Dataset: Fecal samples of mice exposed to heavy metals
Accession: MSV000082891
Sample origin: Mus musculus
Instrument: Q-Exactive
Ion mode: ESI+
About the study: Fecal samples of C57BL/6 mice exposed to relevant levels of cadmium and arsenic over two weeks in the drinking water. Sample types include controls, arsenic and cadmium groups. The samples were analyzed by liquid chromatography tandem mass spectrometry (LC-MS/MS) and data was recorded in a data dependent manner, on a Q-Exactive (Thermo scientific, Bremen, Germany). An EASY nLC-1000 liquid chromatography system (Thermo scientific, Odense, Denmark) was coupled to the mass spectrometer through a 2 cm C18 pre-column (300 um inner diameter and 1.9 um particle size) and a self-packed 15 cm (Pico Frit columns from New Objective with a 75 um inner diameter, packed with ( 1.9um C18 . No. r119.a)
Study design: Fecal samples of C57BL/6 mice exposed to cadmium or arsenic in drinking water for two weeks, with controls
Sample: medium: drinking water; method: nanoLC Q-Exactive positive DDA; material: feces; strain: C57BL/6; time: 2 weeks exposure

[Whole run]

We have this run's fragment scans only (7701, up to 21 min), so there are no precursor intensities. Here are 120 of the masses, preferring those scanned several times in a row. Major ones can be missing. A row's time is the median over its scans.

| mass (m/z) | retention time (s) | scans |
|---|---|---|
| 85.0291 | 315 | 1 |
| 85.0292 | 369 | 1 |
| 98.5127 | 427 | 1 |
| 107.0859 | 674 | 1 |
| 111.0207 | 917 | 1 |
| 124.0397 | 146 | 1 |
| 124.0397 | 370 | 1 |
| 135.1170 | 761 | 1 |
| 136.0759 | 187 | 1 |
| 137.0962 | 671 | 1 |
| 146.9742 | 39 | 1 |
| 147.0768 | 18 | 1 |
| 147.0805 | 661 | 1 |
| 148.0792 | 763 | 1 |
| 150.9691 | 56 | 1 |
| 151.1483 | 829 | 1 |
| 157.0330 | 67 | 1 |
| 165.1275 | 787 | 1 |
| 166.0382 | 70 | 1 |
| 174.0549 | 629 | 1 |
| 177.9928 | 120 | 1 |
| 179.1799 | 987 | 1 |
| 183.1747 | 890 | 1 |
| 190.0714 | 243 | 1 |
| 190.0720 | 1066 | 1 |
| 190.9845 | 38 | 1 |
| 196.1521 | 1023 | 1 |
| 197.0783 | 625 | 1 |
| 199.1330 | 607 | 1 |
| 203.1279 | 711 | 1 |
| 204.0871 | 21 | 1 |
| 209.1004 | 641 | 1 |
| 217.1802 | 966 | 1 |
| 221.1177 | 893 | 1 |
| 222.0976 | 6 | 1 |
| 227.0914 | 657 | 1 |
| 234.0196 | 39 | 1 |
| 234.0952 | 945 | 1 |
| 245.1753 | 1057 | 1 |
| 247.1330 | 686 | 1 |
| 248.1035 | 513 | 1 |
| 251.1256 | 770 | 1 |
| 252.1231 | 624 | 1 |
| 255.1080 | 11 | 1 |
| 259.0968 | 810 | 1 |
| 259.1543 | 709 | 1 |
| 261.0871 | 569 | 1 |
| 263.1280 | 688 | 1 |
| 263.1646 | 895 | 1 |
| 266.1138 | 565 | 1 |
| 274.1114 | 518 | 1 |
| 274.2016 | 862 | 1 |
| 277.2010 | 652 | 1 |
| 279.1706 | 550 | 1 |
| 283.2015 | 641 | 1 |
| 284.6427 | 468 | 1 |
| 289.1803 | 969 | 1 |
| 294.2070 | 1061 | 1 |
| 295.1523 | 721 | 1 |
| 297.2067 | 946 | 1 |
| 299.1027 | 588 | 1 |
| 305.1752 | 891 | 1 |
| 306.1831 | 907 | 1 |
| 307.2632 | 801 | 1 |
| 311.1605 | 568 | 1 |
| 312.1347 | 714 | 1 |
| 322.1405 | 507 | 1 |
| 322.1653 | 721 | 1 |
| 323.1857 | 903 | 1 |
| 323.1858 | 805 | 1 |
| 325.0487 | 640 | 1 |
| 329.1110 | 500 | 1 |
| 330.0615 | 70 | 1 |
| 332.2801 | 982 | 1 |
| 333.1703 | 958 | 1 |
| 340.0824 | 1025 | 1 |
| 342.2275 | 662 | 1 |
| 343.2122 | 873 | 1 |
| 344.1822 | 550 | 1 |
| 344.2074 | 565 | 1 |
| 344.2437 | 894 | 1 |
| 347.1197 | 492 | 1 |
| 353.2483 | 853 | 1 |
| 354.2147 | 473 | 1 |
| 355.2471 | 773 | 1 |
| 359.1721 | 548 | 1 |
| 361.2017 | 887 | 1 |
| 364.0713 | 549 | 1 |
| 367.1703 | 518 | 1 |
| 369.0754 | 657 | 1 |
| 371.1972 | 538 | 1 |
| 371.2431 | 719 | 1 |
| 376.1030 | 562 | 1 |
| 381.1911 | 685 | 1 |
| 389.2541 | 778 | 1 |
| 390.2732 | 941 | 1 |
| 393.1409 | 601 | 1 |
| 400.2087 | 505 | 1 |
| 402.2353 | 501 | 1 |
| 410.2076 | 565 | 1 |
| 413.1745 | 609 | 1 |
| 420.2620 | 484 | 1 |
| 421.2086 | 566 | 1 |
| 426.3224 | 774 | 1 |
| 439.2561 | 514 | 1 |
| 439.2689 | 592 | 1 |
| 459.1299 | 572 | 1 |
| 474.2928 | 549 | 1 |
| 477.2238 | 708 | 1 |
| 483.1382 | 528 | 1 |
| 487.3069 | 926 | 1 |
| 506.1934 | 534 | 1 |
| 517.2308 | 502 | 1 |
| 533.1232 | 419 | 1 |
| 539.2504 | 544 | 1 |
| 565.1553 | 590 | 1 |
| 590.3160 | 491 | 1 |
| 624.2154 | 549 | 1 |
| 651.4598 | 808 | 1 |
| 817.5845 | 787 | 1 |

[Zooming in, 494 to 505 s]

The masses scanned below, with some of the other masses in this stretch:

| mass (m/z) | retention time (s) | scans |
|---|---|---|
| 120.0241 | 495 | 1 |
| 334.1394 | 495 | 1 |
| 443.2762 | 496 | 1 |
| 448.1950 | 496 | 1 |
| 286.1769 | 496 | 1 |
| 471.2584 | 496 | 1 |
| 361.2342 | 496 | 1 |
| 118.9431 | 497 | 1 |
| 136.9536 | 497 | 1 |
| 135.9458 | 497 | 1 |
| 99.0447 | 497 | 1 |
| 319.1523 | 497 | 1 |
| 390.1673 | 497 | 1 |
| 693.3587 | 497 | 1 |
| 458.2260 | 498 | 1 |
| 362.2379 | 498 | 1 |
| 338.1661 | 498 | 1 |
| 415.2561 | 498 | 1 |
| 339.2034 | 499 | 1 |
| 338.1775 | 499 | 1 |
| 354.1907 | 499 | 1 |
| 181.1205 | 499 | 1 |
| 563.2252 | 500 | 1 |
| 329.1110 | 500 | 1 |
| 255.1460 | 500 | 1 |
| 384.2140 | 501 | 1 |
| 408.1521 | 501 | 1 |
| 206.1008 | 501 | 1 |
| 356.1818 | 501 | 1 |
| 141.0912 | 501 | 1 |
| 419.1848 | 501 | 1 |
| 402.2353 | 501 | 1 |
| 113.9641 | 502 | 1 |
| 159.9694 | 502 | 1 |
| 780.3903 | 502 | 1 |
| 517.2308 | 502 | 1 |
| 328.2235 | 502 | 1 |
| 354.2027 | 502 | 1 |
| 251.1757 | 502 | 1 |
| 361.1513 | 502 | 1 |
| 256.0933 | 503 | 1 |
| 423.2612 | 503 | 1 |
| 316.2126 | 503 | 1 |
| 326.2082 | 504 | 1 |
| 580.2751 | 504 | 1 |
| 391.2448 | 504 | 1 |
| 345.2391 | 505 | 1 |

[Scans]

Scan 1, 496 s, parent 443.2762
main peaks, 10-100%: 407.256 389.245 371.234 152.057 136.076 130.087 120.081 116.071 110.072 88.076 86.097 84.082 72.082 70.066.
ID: Precursor loses 2 H2O to 407.256, 3 H2O to 389.245. Low-mass fragments fit 120.081 C8H10N+, 116.071 C5H10NO2+, 88.076 C4H10NO+, 86.097 C5H12N+, 84.082 C5H10N+, 72.082 C4H10N+, 70.066 C4H8N+. Often a marker: 120.081 (phenylalanine immonium), 86.097 (leucine or isoleucine immonium), 84.082 (lysine or pipecolate immonium); isomers are possible.

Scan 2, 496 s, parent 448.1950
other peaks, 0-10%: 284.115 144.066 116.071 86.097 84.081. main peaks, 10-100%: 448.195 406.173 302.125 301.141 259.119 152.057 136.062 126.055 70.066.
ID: Tentative composition C19H26N7O6+. Confidence 0.60. Likely class: Carboxylic acids and derivatives.
Fragment ions:
448.195: precursor
406.173: C18H24N5O6+ (loss of CH2N2)
302.125: C14H16N5O3+ (loss of C5H10N2O3)
152.057: C5H6N5O+
144.066: C6H10NO3+
126.055: C6H8NO2+
116.071: C5H10NO2+
86.097: C5H12N+
84.081: C5H10N+
70.066: C4H8N+
Possible structures for C19H25N7O6 [M+H]+ (probability):
NC1=NC2NCC(CNc3ccc(C(=O)NC(CCC(=O)O)C(=O)O)cc3)NC2C(=O)N1: 0.32
other: 0.68

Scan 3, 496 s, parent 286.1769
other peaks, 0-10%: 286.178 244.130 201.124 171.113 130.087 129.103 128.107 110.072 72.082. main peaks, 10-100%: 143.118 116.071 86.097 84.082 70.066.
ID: Likely formula C13H23N3O4 ([M+H]+, ion C13H24N3O4+). Confidence 0.98. Likely class: Carboxylic acids and derivatives.
Fragment ions:
286.178: precursor
201.124: C9H17N2O3+ (loss of C4H7NO)
171.113: C8H15N2O2+ (loss of C5H9NO2)
143.118: C7H15N2O+ (loss of C6H9NO3)
130.087: C6H12NO2+ (loss of C7H12N2O2)
129.103: C6H13N2O+ (loss of C7H11NO3)
128.107: C7H14NO+ (loss of C6H10N2O3)
116.071: C5H10NO2+ (loss of C8H14N2O2)
110.072: C5H8N3+ (loss of C8H16O4)
86.097: C5H12N+
84.082: C5H10N+
72.082: C4H10N+
70.066: C4H8N+
Possible structures for C13H23N3O4 [M+H]+ (probability):
Gly-Ile-Pro, CCC(C)C(NC(=O)CN)C(=O)N1CCCC1C(=O)O: 0.33
CC(C)CC(N)C(=O)NCC(=O)N1CCCC1C(=O)O: 0.04
Gly-Leu-Pro, CC(C)CC(NC(=O)CN)C(=O)N1CCCC1C(=O)O: 0.04
other: 0.59

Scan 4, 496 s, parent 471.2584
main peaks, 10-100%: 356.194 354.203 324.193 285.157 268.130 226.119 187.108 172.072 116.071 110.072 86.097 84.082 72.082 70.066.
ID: Low-mass fragments fit 172.072 C6H10N3O3+, 116.071 C5H10NO2+, 86.097 C5H12N+, 84.082 C5H10N+, 72.082 C4H10N+, 70.066 C4H8N+. Often a marker: 86.097 (leucine or isoleucine immonium), 84.082 (lysine or pipecolate immonium), 70.066 (proline immonium); isomers are possible.

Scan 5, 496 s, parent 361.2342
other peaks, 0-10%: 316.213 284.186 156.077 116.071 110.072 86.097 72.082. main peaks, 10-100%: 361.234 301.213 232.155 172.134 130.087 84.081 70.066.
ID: Likely formula C17H32N2O6 ([M+H]+, ion C17H33N2O6+). Confidence 0.78.
Fragment ions:
361.234: precursor
316.213: C16H30NO5+ (loss of CH3NO)
301.213: C15H29N2O4+ (loss of C2H4O2)
232.155: C11H22NO4+ (loss of C6H11NO2)
172.134: C9H18NO2+ (loss of C8H15NO4)
130.087: C6H12NO2+
116.071: C5H10NO2+
86.097: C5H12N+
84.081: C5H10N+
72.082: C4H10N+
70.066: C4H8N+

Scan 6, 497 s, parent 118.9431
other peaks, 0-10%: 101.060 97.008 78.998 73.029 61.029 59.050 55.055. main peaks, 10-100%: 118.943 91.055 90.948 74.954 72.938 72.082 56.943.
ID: Likely iron adduct ion: FeCH3O3+. Confidence 0.97.

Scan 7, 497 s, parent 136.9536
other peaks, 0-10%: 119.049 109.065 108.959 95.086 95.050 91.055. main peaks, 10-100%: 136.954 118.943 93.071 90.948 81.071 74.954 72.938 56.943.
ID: Likely inorganic or metal-containing ion. Confidence 0.80.

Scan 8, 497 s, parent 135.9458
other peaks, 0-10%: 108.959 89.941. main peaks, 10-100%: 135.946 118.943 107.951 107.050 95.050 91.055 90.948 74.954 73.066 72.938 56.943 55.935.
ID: Likely inorganic or metal-containing ion. Confidence 0.80.

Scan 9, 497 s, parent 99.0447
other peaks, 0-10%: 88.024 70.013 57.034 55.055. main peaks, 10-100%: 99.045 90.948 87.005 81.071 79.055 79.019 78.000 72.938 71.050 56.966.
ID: Tentative composition C5H7O2+. Much of the strong signal is not assigned to this ion.

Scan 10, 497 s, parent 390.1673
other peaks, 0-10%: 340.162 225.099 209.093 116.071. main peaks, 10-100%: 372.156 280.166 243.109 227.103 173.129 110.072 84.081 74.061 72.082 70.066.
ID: Tentative formulas, best first: C19H24N3O6+, score 0.67. The first would be C19H23N3O6 as [M+H]+. Assuming C19H24N3O6+: fragments: 372.156 C19H22N3O5+, 227.103 C10H15N2O4+, 209.093 C10H13N2O3+, 173.129 C8H17N2O2+, 116.071 C5H10NO2+, 110.072 C5H8N3+, 84.081 C5H10N+, 74.061 C3H8NO+, 72.082 C4H10N+, 70.066 C4H8N+.

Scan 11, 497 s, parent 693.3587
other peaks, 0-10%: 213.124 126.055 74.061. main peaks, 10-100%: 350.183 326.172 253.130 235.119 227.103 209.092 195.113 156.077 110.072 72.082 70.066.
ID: Tentative composition C31H49N8O10+. Confidence 0.82.
Fragment ions:
326.172: C15H24N3O5+
227.103: C10H15N2O4+
213.124: C10H17N2O3+
209.092: C10H13N2O3+
195.113: C10H15N2O2+
156.077: C6H10N3O2+
126.055: C6H8NO2+
110.072: C5H8N3+
74.061: C3H8NO+
72.082: C4H10N+
70.066: C4H8N+

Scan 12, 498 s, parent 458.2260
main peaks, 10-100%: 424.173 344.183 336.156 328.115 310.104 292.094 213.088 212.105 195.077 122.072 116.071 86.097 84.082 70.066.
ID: Likely formula C19H31N5O8 ([M+H]+, ion C19H32N5O8+). This scan alone may not settle the call. Confidence 0.88.
Fragment ions:
344.183: C15H26N3O6+ (loss of C4H6N2O2)
336.156: C16H22N3O5+ (loss of C3H10N2O3)
328.115: C13H18N3O7+ (loss of C6H14N2O)
310.104: C13H16N3O6+ (loss of C6H16N2O2)
213.088: C9H13N2O4+
195.077: C9H11N2O3+
122.072: C6H8N3+
116.071: C5H10NO2+
86.097: C5H12N+
84.082: C5H10N+
70.066: C4H8N+

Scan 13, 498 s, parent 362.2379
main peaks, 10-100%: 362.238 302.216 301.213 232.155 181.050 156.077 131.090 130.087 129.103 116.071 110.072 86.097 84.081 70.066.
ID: Tentative composition C17H33N2O6+. The selected precursor is its M+1 isotope peak. Confidence 0.70.

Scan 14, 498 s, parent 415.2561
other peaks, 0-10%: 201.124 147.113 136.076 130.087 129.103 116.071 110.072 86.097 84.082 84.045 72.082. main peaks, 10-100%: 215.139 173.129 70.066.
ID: Likely formula C19H34N4O6 ([M+H]+, ion C19H35N4O6+). Confidence 0.98. Likely class: Polypeptides.
Fragment ions:
215.139: C10H19N2O3+
201.124: C9H17N2O3+
173.129: C8H17N2O2+
130.087: C6H12NO2+
116.071: C5H10NO2+
86.097: C5H12N+
84.082: C5H10N+
72.082: C4H10N+
70.066: C4H8N+
Possible structures for C19H34N4O6 [M+H]+ (probability):
CCC(C)C(NC(=O)C(N)CO)C(=O)N1CCCC1C(=O)NC(C(=O)O)C(C)C (in silico): 0.08
CC(C)CC(NC(=O)C(N)CO)C(=O)N1CCCC1C(=O)NC(C(=O)O)C(C)C (in silico): 0.04
other: 0.88

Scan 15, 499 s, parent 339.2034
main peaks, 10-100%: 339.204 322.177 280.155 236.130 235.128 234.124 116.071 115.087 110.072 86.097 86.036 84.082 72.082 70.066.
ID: Likely formula C16H26N4O4 ([M+H]+, ion C16H27N4O4+). Confidence 0.78.
Fragment ions:
339.204: precursor
322.177: C16H24N3O4+ (loss of NH3)
280.155: C15H22NO4+ (loss of CH5N3)
236.130: C13H18NO3+ (loss of C3H9N3O)
234.124: C12H16N3O2+ (loss of C4H11NO2)
116.071: C5H10NO2+
115.087: C5H11N2O+
110.072: C5H8N3+
86.097: C5H12N+
84.082: C5H10N+
72.082: C4H10N+
70.066: C4H8N+

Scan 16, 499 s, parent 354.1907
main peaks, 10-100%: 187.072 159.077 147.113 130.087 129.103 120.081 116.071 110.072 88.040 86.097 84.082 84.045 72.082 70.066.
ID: Low-mass fragments fit 159.077 C6H11N2O3+, 147.113 C6H15N2O2+, 120.081 C8H10N+, 116.071 C5H10NO2+, 88.040 C3H6NO2+, 86.097 C5H12N+, 84.082 C5H10N+, 84.045 C4H6NO+, 72.082 C4H10N+, 70.066 C4H8N+. Often a marker: 120.081 (phenylalanine immonium), 86.097 (leucine or isoleucine immonium), 84.082 (lysine or pipecolate immonium); isomers are possible.

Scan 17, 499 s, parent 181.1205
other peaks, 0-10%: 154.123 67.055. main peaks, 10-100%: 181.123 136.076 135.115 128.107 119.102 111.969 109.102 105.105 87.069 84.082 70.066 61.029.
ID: Precursor loses CH2O2 to 135.115. Low-mass fragments fit 109.102 C8H13+, 61.029 C2H5O2+.

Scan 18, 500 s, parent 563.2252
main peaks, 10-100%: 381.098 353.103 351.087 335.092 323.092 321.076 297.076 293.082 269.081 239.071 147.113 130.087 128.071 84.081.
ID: Likely formula C27H34N2O11 ([M+H]+, ion C27H35N2O11+). Confidence 0.71.
Fragment ions:
353.103: C20H17O6+
323.092: C19H15O5+
297.076: C17H13O5+
293.082: C18H13O4+
269.081: C16H13O4+
239.071: C15H11O3+
147.113: C6H15N2O2+
130.087: C6H12NO2+
128.071: C6H10NO2+
84.081: C5H10N+

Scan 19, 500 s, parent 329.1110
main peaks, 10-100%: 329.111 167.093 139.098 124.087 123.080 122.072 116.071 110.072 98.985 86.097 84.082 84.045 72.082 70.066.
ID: Low-mass fragments fit 139.098 C6H11N4+, 124.087 C6H10N3+, 122.072 C6H8N3+, 116.071 C5H10NO2+, 86.097 C5H12N+, 84.082 C5H10N+, 84.045 C4H6NO+, 72.082 C4H10N+, 70.066 C4H8N+. Often a marker: 86.097 (leucine or isoleucine immonium), 84.082 (lysine or pipecolate immonium), 84.045 (glutamate or glutamine fragment); isomers are possible.

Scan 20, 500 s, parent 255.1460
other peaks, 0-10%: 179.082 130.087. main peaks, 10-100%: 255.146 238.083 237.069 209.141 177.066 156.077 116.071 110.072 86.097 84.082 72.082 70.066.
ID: Tentative composition C11H19N4O3+. Confidence 0.58.
Fragment ions:
255.146: precursor
209.141: C10H17N4O+ (loss of CH2O2)
179.082: C9H11N2O2+ (loss of C2H8N2O)
177.066: C9H9N2O2+
156.077: C6H10N3O2+ (loss of C5H9NO)
130.087: C6H12NO2+ (loss of C5H7N3O)
116.071: C5H10NO2+ (loss of C6H9N3O)
110.072: C5H8N3+ (loss of C6H11NO3)
86.097: C5H12N+ (loss of C6H7N3O3)
84.082: C5H10N+ (loss of C6H9N3O3)
72.082: C4H10N+ (loss of C7H9N3O3)
70.066: C4H8N+ (loss of C7H11N3O3)
Possible structures for C11H18N4O3 [M+H]+ (probability):
histidyl-dl-valine, CC(C)C(NC(=O)C(N)Cc1cnc[nH]1)C(=O)O: 0.12
other: 0.88

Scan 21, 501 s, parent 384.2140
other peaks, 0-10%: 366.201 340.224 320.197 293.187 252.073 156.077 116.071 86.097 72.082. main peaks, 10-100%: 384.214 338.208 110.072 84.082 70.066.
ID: Likely formula C18H29N3O6 ([M+H]+, ion C18H30N3O6+). Confidence 0.74.
Fragment ions:
384.214: precursor
340.224: C17H30N3O4+ (loss of CO2)
338.208: C17H28N3O4+ (loss of CH2O2)
320.197: C17H26N3O3+ (loss of CH2O2 + H2O)
293.187: C16H25N2O3+ (loss of C2H5NO3)
156.077: C6H10N3O2+
116.071: C5H10NO2+
110.072: C5H8N3+
86.097: C5H12N+
84.082: C5H10N+
72.082: C4H10N+
70.066: C4H8N+
Possible structures for C18H29N3O6 [M+H]+ (probability):
CCCNC(=O)C1OC1C(=O)NC(C(=O)N1CCCC1C(=O)O)C(C)CC: 0.19
other: 0.81

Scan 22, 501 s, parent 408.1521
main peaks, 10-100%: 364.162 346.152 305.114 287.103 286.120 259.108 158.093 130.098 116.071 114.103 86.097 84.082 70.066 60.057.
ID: Precursor loses CO2 to 364.162. Low-mass fragments fit 158.093 C6H12N3O2+, 130.098 C5H12N3O+, 116.071 C5H10NO2+, 114.103 C5H12N3+, 86.097 C5H12N+, 84.082 C5H10N+, 70.066 C4H8N+. Often a marker: 86.097 (leucine or isoleucine immonium), 84.082 (lysine or pipecolate immonium), 70.066 (proline immonium); isomers are possible. Tentative formulas, best first: C17H22N5O7+, score 0.25.

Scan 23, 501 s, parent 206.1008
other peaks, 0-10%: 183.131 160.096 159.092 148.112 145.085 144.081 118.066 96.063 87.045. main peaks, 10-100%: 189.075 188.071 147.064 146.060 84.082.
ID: The ion is C11H13N2O2+. The selected precursor is its M+1 isotope peak.

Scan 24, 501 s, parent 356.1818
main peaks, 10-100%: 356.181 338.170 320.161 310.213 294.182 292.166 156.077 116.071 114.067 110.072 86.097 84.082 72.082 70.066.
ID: The ion is C16H26N3O6+. Confidence 0.98.
Fragment ions:
356.181: precursor
320.161: C16H22N3O4+ (loss of 2 H2O)
294.182: C15H24N3O3+ (loss of CH2O3)
292.166: C15H22N3O3+ (loss of CH2O2 + H2O)
156.077: C6H10N3O2+
114.067: C4H8N3O+
110.072: C5H8N3+
86.097: C5H12N+
84.082: C5H10N+
72.082: C4H10N+
70.066: C4H8N+

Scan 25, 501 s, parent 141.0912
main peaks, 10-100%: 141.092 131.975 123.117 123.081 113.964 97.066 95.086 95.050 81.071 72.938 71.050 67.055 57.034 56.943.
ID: Likely formula C8H12O2 ([M+H]+, ion C8H13O2+). Confidence 0.86.
Fragment ions:
141.092: precursor
123.081: C8H11O+ (loss of H2O)
97.066: C6H9O+ (loss of C2H4O)
95.086: C7H11+ (loss of CH2O2)
95.050: C6H7O+ (loss of C2H6O)
81.071: C6H9+ (loss of C2H4O2)
71.050: C4H7O+ (loss of C4H6O)
67.055: C5H7+ (loss of C3H6O2)
57.034: C3H5O+ (loss of C5H8O)

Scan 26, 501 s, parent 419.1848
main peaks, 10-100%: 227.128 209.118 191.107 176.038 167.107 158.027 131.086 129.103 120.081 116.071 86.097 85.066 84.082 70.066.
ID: Tentative formulas, best first: C18H31N2O7S+, score 0.62. Assuming C18H31N2O7S+: fragments: 227.128 C12H19O4+, 209.118 C12H17O3+, 191.107 C12H15O2+, 176.038 C6H10NO3S+, 167.107 C10H15O2+, 158.027 C6H8NO2S+, 131.086 C10H11+, 129.103 C6H13N2O+, 120.081 C8H10N+, 116.071 C5H10NO2+, 86.097 C5H12N+, 85.066 C5H9O+, 84.082 C5H10N+, 70.066 C4H8N+.

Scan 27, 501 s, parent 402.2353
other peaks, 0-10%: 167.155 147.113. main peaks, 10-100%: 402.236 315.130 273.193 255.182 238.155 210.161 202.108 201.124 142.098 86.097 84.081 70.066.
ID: Likely formula C17H31N5O6 ([M+H]+, ion C17H32N5O6+). This scan alone may not settle the call. Confidence 0.87.
Fragment ions:
402.236: precursor
315.130: C12H19N4O6+ (loss of C5H13N)
273.193: C12H25N4O3+ (loss of C5H7NO3)
255.182: C12H23N4O2+ (loss of C5H9NO4)
238.155: C12H20N3O2+ (loss of C5H12N2O4)
210.161: C11H20N3O+ (loss of C6H12N2O5)
202.108: C9H16NO4+
201.124: C9H17N2O3+
167.155: C10H19N2+
147.113: C6H15N2O2+
142.098: C6H12N3O+
86.097: C5H12N+
84.081: C5H10N+
70.066: C4H8N+

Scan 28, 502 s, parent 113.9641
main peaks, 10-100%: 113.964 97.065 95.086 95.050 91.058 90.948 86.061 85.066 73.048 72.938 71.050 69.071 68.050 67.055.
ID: Likely iron adduct ion: FeC2H4NO+. This scan alone may not settle the call. Confidence 0.95.

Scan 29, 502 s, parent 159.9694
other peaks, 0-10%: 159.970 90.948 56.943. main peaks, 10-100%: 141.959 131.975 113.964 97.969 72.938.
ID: Likely inorganic or metal-containing ion. Confidence 0.80.

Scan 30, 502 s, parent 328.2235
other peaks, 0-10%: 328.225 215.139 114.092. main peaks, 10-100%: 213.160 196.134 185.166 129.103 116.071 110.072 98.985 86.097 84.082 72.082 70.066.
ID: Likely formula C16H29N3O4 ([M+H]+, ion C16H30N3O4+). Confidence 0.91. Likely class: Carboxylic acids and derivatives.
Fragment ions:
328.225: precursor
215.139: C10H19N2O3+ (loss of C6H11NO)
213.160: C11H21N2O2+ (loss of C5H9NO2)
196.134: C11H18NO2+ (loss of C5H12N2O2)
185.166: C10H21N2O+ (loss of C6H9NO3)
129.103: C6H13N2O+ (loss of C10H17NO3)
116.071: C5H10NO2+
114.092: C6H12NO+
110.072: C5H8N3+
86.097: C5H12N+
84.082: C5H10N+
72.082: C4H10N+
70.066: C4H8N+
Possible structures for C16H29N3O4 [M+H]+ (probability):
Ile-Val-Pro, CCC(C)C(N)C(=O)NC(C(=O)N1CCCC1C(=O)O)C(C)C: 0.10
Val-Ile-Pro, CCC(C)C(NC(=O)C(N)C(C)C)C(=O)N1CCCC1C(=O)O: 0.08
Leu-Val-Pro, CC(C)CC(N)C(=O)NC(C(=O)N1CCCC1C(=O)O)C(C)C: 0.06
Val-Leu-Pro, CC(C)CC(NC(=O)C(N)C(C)C)C(=O)N1CCCC1C(=O)O: 0.04
other: 0.72

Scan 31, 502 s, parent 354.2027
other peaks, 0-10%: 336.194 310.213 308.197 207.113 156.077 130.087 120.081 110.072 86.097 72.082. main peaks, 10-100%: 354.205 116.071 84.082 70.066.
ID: The ion is C17H28N3O5+. Confidence 0.98.
Fragment ions:
354.205: precursor
336.194: C17H26N3O4+ (loss of H2O)
310.213: C16H28N3O3+ (loss of CO2)
308.197: C16H26N3O3+ (loss of CH2O2)
207.113: C11H15N2O2+ (loss of C6H13NO3)
156.077: C6H10N3O2+ (loss of C11H18O3)
130.087: C6H12NO2+
120.081: C8H10N+
116.071: C5H10NO2+
110.072: C5H8N3+
86.097: C5H12N+
84.082: C5H10N+
72.082: C4H10N+
70.066: C4H8N+

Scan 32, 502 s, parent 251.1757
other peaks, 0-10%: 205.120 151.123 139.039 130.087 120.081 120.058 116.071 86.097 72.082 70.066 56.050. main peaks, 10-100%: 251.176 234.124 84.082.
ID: Tentative composition C14H23N2O2+. Confidence 0.52.
Fragment ions:
251.176: precursor
151.123: C9H15N2+ (loss of C5H8O2)
130.087: C6H12NO2+ (loss of C8H11N)
120.081: C8H10N+ (loss of C6H13NO2)
120.058: C8H8O+•
116.071: C5H10NO2+ (loss of C9H13N)
86.097: C5H12N+ (loss of C9H11NO2)
84.082: C5H10N+ (loss of C9H13NO2)
72.082: C4H10N+ (loss of C10H13NO2)
70.066: C4H8N+ (loss of C10H15NO2)
56.050: C3H6N+ (loss of C11H17NO2)

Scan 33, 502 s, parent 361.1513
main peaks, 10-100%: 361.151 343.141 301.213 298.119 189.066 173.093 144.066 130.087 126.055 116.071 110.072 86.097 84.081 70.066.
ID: Tentative composition C17H21N4O5+. Confidence 0.52.
Fragment ions:
361.151: precursor
343.141: C17H19N4O4+ (loss of H2O)
298.119: C16H16N3O3+ (loss of CH5NO2)
189.066: C10H9N2O2+ (loss of C7H12N2O3)
173.093: C7H13N2O3+ (loss of C10H8N2O2)
144.066: C6H10NO3+
130.087: C6H12NO2+
126.055: C6H8NO2+
116.071: C5H10NO2+
110.072: C5H8N3+
86.097: C5H12N+
84.081: C5H10N+
70.066: C4H8N+

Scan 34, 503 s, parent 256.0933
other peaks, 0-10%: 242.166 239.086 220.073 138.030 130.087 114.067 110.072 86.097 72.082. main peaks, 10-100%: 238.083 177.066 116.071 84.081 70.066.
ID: Likely formula C10H13N3O5 ([M+H]+, ion C10H14N3O5+). Confidence 0.74.
Fragment ions:
238.083: C10H12N3O4+ (loss of H2O)
177.066: C9H9N2O2+ (loss of CH5NO3)
138.030: C5H4N3O2+ (loss of C5H10O3)
116.071: C5H10NO2+ (loss of C5H4N2O3)
110.072: C5H8N3+ (loss of C5H6O5)
84.081: C5H10N+ (loss of C5H4N2O5)
70.066: C4H8N+ (loss of C6H6N2O5)

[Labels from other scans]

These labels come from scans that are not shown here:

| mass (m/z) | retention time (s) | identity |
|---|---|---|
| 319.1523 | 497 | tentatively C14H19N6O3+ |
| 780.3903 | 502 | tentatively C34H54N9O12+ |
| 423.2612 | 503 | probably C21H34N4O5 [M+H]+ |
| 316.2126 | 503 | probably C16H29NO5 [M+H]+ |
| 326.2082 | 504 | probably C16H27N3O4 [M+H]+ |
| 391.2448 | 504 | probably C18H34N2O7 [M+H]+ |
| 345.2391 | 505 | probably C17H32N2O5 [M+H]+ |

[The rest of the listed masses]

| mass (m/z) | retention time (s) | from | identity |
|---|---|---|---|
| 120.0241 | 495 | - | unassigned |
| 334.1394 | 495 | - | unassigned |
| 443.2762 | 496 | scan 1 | unassigned |
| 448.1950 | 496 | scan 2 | tentatively C19H26N7O6+ |
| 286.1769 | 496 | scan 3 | probably C13H23N3O4 [M+H]+ |
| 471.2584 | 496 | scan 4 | unassigned |
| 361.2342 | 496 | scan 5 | probably C17H32N2O6 [M+H]+ |
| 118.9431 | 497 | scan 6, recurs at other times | probably an iron adduct ion (perhaps background, or a peak's tail) |
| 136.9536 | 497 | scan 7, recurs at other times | probably an inorganic or metal-containing ion (perhaps background, or a peak's tail) |
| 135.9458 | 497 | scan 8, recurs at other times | probably an inorganic or metal-containing ion (perhaps background, or a peak's tail) |
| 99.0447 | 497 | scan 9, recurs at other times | tentatively C5H7O2+ (the spectrum may be mixed) (perhaps background, or a peak's tail) |
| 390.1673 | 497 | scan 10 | unassigned |
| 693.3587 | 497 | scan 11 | tentatively C31H49N8O10+ |
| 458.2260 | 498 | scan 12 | probably C19H31N5O8 [M+H]+ |
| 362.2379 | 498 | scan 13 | perhaps an isotope peak of C17H33N2O6+ |
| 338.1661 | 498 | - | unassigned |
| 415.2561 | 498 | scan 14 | probably C19H34N4O6 [M+H]+ |
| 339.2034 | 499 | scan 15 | probably C16H26N4O4 [M+H]+ |
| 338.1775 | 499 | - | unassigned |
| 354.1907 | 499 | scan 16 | unassigned |
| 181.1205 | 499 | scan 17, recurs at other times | unassigned (perhaps background, or a peak's tail) |
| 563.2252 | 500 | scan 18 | probably C27H34N2O11 [M+H]+ |
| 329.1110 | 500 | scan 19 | unassigned |
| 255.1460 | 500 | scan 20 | tentatively C11H19N4O3+ |
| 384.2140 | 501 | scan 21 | probably C18H29N3O6 [M+H]+ |
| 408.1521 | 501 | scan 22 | unassigned |
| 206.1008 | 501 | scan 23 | perhaps an isotope peak of C11H13N2O2+ |
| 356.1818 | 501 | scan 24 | C16H26N3O6+ |
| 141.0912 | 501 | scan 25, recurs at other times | probably C8H12O2 [M+H]+ (perhaps background, or a peak's tail) |
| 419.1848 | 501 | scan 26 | unassigned |
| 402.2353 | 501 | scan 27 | probably C17H31N5O6 [M+H]+ |
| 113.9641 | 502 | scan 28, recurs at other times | probably an iron adduct ion (perhaps background, or a peak's tail) |
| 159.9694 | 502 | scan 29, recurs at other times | probably an inorganic or metal-containing ion (perhaps background, or a peak's tail) |
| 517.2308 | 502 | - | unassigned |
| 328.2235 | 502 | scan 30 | probably C16H29N3O4 [M+H]+ |
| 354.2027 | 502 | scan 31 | C17H28N3O5+ |
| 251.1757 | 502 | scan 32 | tentatively C14H23N2O2+ |
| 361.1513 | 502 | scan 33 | tentatively C17H21N4O5+ |
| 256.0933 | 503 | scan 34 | probably C10H13N3O5 [M+H]+ |
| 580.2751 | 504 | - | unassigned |